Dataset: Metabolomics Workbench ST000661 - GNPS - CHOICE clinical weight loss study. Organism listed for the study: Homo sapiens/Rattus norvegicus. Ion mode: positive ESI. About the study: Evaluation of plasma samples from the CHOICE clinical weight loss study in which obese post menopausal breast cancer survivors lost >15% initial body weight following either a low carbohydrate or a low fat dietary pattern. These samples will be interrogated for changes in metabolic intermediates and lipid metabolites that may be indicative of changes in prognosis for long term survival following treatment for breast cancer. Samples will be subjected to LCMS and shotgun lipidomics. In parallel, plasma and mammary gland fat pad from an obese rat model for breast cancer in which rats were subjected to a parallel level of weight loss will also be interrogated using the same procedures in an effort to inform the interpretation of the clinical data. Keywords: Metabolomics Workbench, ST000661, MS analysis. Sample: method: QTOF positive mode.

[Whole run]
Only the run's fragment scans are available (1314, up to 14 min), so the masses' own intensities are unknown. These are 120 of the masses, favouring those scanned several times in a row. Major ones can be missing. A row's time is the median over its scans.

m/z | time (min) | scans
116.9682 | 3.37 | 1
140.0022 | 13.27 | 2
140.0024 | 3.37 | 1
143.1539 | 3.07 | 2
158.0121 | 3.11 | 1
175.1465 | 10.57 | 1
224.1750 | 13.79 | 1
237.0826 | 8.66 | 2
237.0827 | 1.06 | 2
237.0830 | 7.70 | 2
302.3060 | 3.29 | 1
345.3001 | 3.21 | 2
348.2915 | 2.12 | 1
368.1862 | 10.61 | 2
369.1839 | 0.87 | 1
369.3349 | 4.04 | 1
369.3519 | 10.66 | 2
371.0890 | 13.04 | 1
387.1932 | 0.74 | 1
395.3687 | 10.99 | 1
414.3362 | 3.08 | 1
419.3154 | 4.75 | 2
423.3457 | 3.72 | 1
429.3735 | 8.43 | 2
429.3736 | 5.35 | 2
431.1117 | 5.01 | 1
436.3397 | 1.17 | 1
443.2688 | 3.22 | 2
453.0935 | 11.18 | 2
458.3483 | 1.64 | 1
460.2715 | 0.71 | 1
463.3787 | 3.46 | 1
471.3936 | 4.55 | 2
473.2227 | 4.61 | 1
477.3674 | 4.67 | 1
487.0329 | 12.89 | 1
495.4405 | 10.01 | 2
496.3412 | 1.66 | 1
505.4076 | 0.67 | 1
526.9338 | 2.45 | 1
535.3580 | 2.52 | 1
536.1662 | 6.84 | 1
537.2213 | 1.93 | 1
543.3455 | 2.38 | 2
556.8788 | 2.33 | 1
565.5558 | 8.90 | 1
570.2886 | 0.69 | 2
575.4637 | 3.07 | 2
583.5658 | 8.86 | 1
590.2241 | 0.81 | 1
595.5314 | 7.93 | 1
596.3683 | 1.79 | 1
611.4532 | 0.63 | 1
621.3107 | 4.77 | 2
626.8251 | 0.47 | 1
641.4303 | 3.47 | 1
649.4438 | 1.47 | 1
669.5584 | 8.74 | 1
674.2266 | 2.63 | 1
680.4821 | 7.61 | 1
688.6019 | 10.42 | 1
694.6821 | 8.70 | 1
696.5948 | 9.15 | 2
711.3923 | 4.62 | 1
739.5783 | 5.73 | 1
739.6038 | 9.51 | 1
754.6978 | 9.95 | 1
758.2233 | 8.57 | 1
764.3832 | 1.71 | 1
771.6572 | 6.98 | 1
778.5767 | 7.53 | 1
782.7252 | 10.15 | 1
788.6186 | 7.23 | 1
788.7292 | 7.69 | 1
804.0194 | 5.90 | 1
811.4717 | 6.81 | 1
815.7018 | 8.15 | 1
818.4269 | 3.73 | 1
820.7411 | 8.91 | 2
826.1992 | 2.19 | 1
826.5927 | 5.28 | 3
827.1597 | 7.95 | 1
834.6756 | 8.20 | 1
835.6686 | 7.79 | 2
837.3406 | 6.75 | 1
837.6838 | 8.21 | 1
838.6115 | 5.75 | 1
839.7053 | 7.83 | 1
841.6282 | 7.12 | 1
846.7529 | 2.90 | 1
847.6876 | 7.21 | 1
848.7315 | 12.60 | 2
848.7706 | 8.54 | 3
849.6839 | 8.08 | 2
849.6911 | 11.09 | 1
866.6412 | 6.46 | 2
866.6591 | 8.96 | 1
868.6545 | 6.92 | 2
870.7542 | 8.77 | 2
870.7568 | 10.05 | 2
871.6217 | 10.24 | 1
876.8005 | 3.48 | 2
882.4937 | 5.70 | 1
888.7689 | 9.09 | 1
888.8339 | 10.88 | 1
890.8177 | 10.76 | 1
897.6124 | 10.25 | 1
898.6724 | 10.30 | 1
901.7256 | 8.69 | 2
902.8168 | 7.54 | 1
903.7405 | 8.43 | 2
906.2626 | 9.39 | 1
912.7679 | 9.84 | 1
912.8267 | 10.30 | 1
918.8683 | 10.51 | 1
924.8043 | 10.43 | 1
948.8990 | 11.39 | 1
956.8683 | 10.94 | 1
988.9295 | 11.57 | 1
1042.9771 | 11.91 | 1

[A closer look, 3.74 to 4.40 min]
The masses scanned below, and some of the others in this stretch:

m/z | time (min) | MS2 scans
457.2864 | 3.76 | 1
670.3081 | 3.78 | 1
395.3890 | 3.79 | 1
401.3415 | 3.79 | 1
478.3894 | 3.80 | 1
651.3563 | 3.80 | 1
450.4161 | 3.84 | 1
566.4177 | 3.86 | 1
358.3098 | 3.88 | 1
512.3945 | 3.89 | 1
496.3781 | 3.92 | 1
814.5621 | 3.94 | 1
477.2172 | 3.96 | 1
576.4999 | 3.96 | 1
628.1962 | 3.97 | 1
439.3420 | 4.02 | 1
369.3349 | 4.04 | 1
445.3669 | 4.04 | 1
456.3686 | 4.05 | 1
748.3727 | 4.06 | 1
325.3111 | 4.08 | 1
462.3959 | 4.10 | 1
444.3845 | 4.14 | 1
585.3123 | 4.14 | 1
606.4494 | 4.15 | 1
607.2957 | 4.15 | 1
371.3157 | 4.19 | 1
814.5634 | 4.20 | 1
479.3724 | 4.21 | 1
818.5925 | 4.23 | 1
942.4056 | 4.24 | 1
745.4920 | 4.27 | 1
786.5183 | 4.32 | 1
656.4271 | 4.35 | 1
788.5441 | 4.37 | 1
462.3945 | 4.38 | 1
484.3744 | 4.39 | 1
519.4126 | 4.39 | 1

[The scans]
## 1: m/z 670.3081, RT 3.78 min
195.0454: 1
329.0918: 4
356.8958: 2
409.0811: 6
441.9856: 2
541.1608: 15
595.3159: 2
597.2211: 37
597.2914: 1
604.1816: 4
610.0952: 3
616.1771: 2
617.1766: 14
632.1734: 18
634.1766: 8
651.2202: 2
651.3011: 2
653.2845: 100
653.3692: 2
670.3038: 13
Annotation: Neutral losses: NH3 to 653.2845.

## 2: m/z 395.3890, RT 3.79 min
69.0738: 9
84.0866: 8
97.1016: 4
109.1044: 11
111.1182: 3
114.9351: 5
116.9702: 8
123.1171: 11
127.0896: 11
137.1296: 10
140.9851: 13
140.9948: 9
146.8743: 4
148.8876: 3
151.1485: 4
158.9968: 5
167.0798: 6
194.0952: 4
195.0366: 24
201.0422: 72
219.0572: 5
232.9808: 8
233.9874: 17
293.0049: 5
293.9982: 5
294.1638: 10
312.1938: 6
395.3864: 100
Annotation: Fragments with one fitting formula: 151.1485 C11H19+, 123.1171 C9H15+.

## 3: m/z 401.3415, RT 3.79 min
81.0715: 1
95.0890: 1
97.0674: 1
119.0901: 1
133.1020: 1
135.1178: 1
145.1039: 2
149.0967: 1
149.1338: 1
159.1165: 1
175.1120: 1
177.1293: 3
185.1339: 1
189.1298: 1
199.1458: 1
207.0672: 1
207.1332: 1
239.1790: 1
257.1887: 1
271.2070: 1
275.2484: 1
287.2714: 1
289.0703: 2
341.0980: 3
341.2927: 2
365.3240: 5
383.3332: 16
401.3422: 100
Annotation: Likely formula C27H44O2 ([M+H]+, ion C27H45O2+). Class: Steroids and steroid derivatives. This scan alone may not settle the call.
Assigned peaks:
- 133.1020: C10H13+
- 135.1178: C10H15+
- 149.0967: C10H13O+
- 149.1338: C11H17+
- 159.1165: C12H15+
- 175.1120: C12H15O+
- 185.1339: C14H17+
- 271.2070: C19H27O+
- 383.3332: C27H43O+ loss of H2O
- 401.3422: precursor
Structure candidates for C27H44O2 [M+H]+, most likely first:
- 0.29 alfacalcidol, C=C1C(=CC=C2CCCC3(C)C2CCC3C(C)CCCC(C)C)CC(O)CC1O
- 0.05 cholesta-5,7-dien-3beta,25-diol, CC(CCCC(C)(C)O)C1CCC2C3=CC=C4CC(O)CCC4(C)C3CCC21C
- 0.04 cholesta-5,7-dien-3beta,24S-diol, CC(C)C(O)CCC(C)C1CCC2C3=CC=C4CC(O)CCC4(C)C3CCC21C
- 0.62 something else

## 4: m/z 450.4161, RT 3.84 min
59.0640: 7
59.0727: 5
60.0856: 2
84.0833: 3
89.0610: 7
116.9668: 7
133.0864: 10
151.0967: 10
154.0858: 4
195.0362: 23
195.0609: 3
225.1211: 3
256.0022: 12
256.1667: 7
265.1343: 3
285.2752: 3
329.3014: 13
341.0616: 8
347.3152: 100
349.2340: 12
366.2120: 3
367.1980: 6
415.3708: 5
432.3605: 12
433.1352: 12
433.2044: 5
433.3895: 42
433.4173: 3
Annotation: Neutral losses: NH3 to 433.3895. Fragments with one fitting formula: 89.0610 C4H9O2+.

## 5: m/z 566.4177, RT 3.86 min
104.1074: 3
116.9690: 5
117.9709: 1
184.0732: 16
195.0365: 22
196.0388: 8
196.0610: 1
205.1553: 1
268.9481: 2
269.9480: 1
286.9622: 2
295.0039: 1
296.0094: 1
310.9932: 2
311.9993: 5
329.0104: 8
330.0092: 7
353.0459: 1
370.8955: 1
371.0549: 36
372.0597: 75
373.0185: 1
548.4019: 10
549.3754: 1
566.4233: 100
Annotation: Best ion formula, uncertain: C29H61NO7P+.

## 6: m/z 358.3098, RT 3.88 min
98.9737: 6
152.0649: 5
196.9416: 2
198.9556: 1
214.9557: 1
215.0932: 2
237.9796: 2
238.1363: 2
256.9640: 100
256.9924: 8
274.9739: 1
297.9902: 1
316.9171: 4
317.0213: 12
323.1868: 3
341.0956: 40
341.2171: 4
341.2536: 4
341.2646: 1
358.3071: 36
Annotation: The ion is C22H41NNaO+. Another ion of the same compound would help confirm this. Some main peaks are unassigned, so the spectrum may be mixed.

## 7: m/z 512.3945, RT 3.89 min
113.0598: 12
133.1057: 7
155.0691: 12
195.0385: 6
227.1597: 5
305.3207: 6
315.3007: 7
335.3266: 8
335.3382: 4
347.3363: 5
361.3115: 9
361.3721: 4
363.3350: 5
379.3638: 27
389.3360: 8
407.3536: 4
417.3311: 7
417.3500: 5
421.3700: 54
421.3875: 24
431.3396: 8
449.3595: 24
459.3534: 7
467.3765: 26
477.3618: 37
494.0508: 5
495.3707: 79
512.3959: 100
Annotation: Best ion formula, uncertain: C29H54NO6+.
Assigned peaks:
- 113.0598: C6H9O2+
- 305.3207: C22H41+
- 361.3115: C24H41O2+
- 407.3536: C26H47O3+
- 421.3700: C27H49O3+ loss of C2H5NO3
- 431.3396: C24H47O6+ loss of C5H7N
- 467.3765: C28H51O5+ loss of CH3NO
- 477.3618: C29H49O5+ loss of H2O + NH3
- 495.3707: C29H51O6+ loss of NH3
- 512.3959: precursor

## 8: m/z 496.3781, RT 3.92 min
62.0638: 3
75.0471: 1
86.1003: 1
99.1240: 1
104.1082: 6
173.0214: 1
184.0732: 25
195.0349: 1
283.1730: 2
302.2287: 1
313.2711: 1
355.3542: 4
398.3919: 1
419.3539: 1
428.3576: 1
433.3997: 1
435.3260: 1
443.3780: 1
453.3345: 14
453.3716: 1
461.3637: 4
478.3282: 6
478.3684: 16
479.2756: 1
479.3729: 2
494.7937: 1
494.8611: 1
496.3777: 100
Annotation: The ion is C25H55NO6P+. Class: Glycerophospholipids.
Assigned peaks:
- 104.1082: C5H14NO+
- 173.0214: C3H10O6P+
- 184.0732: C5H15NO4P+
- 435.3260: C23H48O5P+ loss of C2H7NO
- 453.3345: C23H50O6P+ loss of C2H5N
- 453.3716: C24H54O5P+ loss of HNCO
- 478.3684: C25H53NO5P+ loss of H2O
- 496.3777: precursor

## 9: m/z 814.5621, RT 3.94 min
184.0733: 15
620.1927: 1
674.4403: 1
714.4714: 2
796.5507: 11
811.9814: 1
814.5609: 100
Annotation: Likely formula C44H80NO10P ([M+H]+, ion C44H81NO10P+). Class: Glycerophospholipids.
Assigned peaks:
- 184.0733: C5H15NO4P+
- 674.4403: C35H65NO9P+
- 714.4714: C38H69NO9P+
- 796.5507: C44H79NO9P+ loss of H2O
- 814.5609: precursor

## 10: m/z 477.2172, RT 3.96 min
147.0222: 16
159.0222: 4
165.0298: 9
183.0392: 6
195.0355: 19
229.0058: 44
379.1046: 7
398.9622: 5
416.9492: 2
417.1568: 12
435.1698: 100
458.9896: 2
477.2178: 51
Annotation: Best ion formula, uncertain: C22H39O7P2+.
Assigned peaks:
- 435.1698: C19H33O7P2+ loss of C3H6
- 477.2178: precursor

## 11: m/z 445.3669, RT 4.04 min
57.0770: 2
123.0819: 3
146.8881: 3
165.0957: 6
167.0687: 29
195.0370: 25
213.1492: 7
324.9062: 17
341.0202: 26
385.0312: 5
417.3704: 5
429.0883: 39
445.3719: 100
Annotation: The ion is C29H49O3+. This scan alone may not settle the call.

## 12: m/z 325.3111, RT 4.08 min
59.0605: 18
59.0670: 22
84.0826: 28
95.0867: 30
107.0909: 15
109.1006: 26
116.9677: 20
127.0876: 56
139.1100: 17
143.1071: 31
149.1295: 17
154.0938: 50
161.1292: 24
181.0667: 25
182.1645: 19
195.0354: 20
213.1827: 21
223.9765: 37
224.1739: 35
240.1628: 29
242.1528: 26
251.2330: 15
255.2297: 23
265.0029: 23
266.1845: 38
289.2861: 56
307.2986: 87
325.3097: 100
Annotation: Fragments with one fitting formula: 95.0867 C7H11+, 59.0605 C2H7N2+.

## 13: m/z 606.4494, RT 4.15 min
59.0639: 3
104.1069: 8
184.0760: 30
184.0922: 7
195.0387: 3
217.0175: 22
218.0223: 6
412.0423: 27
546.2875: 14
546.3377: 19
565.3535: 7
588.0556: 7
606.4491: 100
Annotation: Likely the lipid PC O-24:1 (C32H64NO7P, [M+H]+).

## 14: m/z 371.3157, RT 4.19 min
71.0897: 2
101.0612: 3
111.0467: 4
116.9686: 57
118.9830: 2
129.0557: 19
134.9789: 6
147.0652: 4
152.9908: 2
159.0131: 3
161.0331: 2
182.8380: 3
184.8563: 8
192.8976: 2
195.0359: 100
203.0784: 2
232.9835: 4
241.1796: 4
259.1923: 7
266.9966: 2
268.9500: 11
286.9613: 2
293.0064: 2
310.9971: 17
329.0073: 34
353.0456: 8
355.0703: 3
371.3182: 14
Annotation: The ion is C22H43O4+. This scan alone may not settle the call. Some main peaks are unassigned, so the spectrum may be mixed.

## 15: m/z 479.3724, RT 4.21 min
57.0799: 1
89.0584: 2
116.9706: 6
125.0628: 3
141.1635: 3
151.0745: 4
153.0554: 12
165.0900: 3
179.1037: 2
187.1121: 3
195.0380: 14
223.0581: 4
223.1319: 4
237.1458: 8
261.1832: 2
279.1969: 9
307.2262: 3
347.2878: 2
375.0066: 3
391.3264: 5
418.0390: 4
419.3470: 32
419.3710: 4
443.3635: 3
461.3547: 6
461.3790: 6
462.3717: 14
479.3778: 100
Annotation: Best ion formula, uncertain: C29H51O5+. This scan alone may not settle the call.

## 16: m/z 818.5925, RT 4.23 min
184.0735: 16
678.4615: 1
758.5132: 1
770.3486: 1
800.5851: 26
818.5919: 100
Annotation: Likely formula C44H84NO10P ([M+H]+, ion C44H85NO10P+). Class: Glycerophospholipids.
Assigned peaks:
- 184.0735: C5H15NO4P+
- 800.5851: C44H83NO9P+ loss of H2O
- 818.5919: precursor

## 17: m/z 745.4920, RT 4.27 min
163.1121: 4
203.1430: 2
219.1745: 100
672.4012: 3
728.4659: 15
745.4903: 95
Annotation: [M+NH4]+ of C44H61N3O6; best candidate, uncertain: CC(C)(C)c1cc(Cn2c(=O)n(Cc3cc(C(C)(C)C)c(O)c(C(C)(C)C)c3)c(=O)n(Cc3cc(C(C)(C)C)c(O)c(C(C)(C)C)c3)c2=O)ccc1O. Class: Benzene and substituted derivatives.
Assigned peaks:
- 163.1121: C11H15O+
- 219.1745: C15H23O+
- 728.4659: C44H62N3O6+ loss of NH3
- 745.4903: precursor
Structure candidates for C44H61N3O6 [M+NH4]+, most likely first:
- 0.67 CC(C)(C)c1cc(Cn2c(=O)n(Cc3cc(C(C)(C)C)c(O)c(C(C)(C)C)c3)c(=O)n(Cc3cc(C(C)(C)C)c(O)c(C(C)(C)C)c3)c2=O)ccc1O
- 0.33 something else

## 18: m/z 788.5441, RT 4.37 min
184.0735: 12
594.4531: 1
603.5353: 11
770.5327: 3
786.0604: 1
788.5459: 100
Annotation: Lipid: PS 36:2 (C42H78NO10P, [M+H]+).
Assigned peaks:
- 594.4531: C31H65NO7P+
- 603.5353: C39H71O4+
- 770.5327: C42H77NO9P+ loss of H2O
- 788.5459: precursor

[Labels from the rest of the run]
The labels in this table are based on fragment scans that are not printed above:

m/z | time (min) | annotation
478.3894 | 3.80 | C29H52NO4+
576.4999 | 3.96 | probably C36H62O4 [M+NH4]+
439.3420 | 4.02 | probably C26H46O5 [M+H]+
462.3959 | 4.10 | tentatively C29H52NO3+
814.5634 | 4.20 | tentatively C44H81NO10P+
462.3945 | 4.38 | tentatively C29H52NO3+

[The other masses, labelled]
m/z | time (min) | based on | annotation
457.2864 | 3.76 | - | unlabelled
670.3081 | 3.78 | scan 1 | unlabelled
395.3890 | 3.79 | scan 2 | unlabelled
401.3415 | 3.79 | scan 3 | probably C27H44O2 [M+H]+
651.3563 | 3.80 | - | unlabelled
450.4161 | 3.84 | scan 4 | unlabelled
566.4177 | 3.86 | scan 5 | tentatively C29H61NO7P+
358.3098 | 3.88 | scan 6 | probably C22H41NNaO+ (the spectrum may be mixed)
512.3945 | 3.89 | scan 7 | tentatively C29H54NO6+
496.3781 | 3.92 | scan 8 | C25H55NO6P+
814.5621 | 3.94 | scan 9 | probably C44H80NO10P [M+H]+
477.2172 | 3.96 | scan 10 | tentatively C22H39O7P2+
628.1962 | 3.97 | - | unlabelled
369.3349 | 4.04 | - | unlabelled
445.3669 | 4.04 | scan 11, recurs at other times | probably C29H49O3+ (perhaps background, or a peak's tail)
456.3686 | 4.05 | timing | probably [M+NH4]+ of the molecule that gives 439.3420 (C26H46O5)
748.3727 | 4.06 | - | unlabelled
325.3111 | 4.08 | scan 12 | unlabelled
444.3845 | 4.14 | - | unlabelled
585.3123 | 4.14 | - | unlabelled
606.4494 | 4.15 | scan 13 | likely PC O-24:1, C32H64NO7P [M+H]+
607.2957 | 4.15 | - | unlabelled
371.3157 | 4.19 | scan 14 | probably C22H43O4+ (the spectrum may be mixed)
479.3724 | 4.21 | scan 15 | tentatively C29H51O5+
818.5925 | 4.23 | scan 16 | probably C44H84NO10P [M+H]+
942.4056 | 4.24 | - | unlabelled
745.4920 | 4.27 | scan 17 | tentatively CC(C)(C)c1cc(Cn2c(=O)n(Cc3cc(C(C)(C)C)c(O)c(C(C)(C)C)c3)c(=O)n(Cc3cc(C(C)(C)C)c(O)c(C(C)(C)C)c3)c2=O)ccc1O, C44H61N3O6 [M+NH4]+, usually a lab contaminant
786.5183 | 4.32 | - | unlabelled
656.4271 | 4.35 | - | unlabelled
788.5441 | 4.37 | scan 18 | PS 36:2, C42H78NO10P [M+H]+
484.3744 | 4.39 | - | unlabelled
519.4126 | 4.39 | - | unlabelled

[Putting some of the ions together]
- At 4.02 min, 2 masses probably come from one molecule, C26H46O5: 439.3420 [M+H]+ and 456.3686 [M+NH4]+.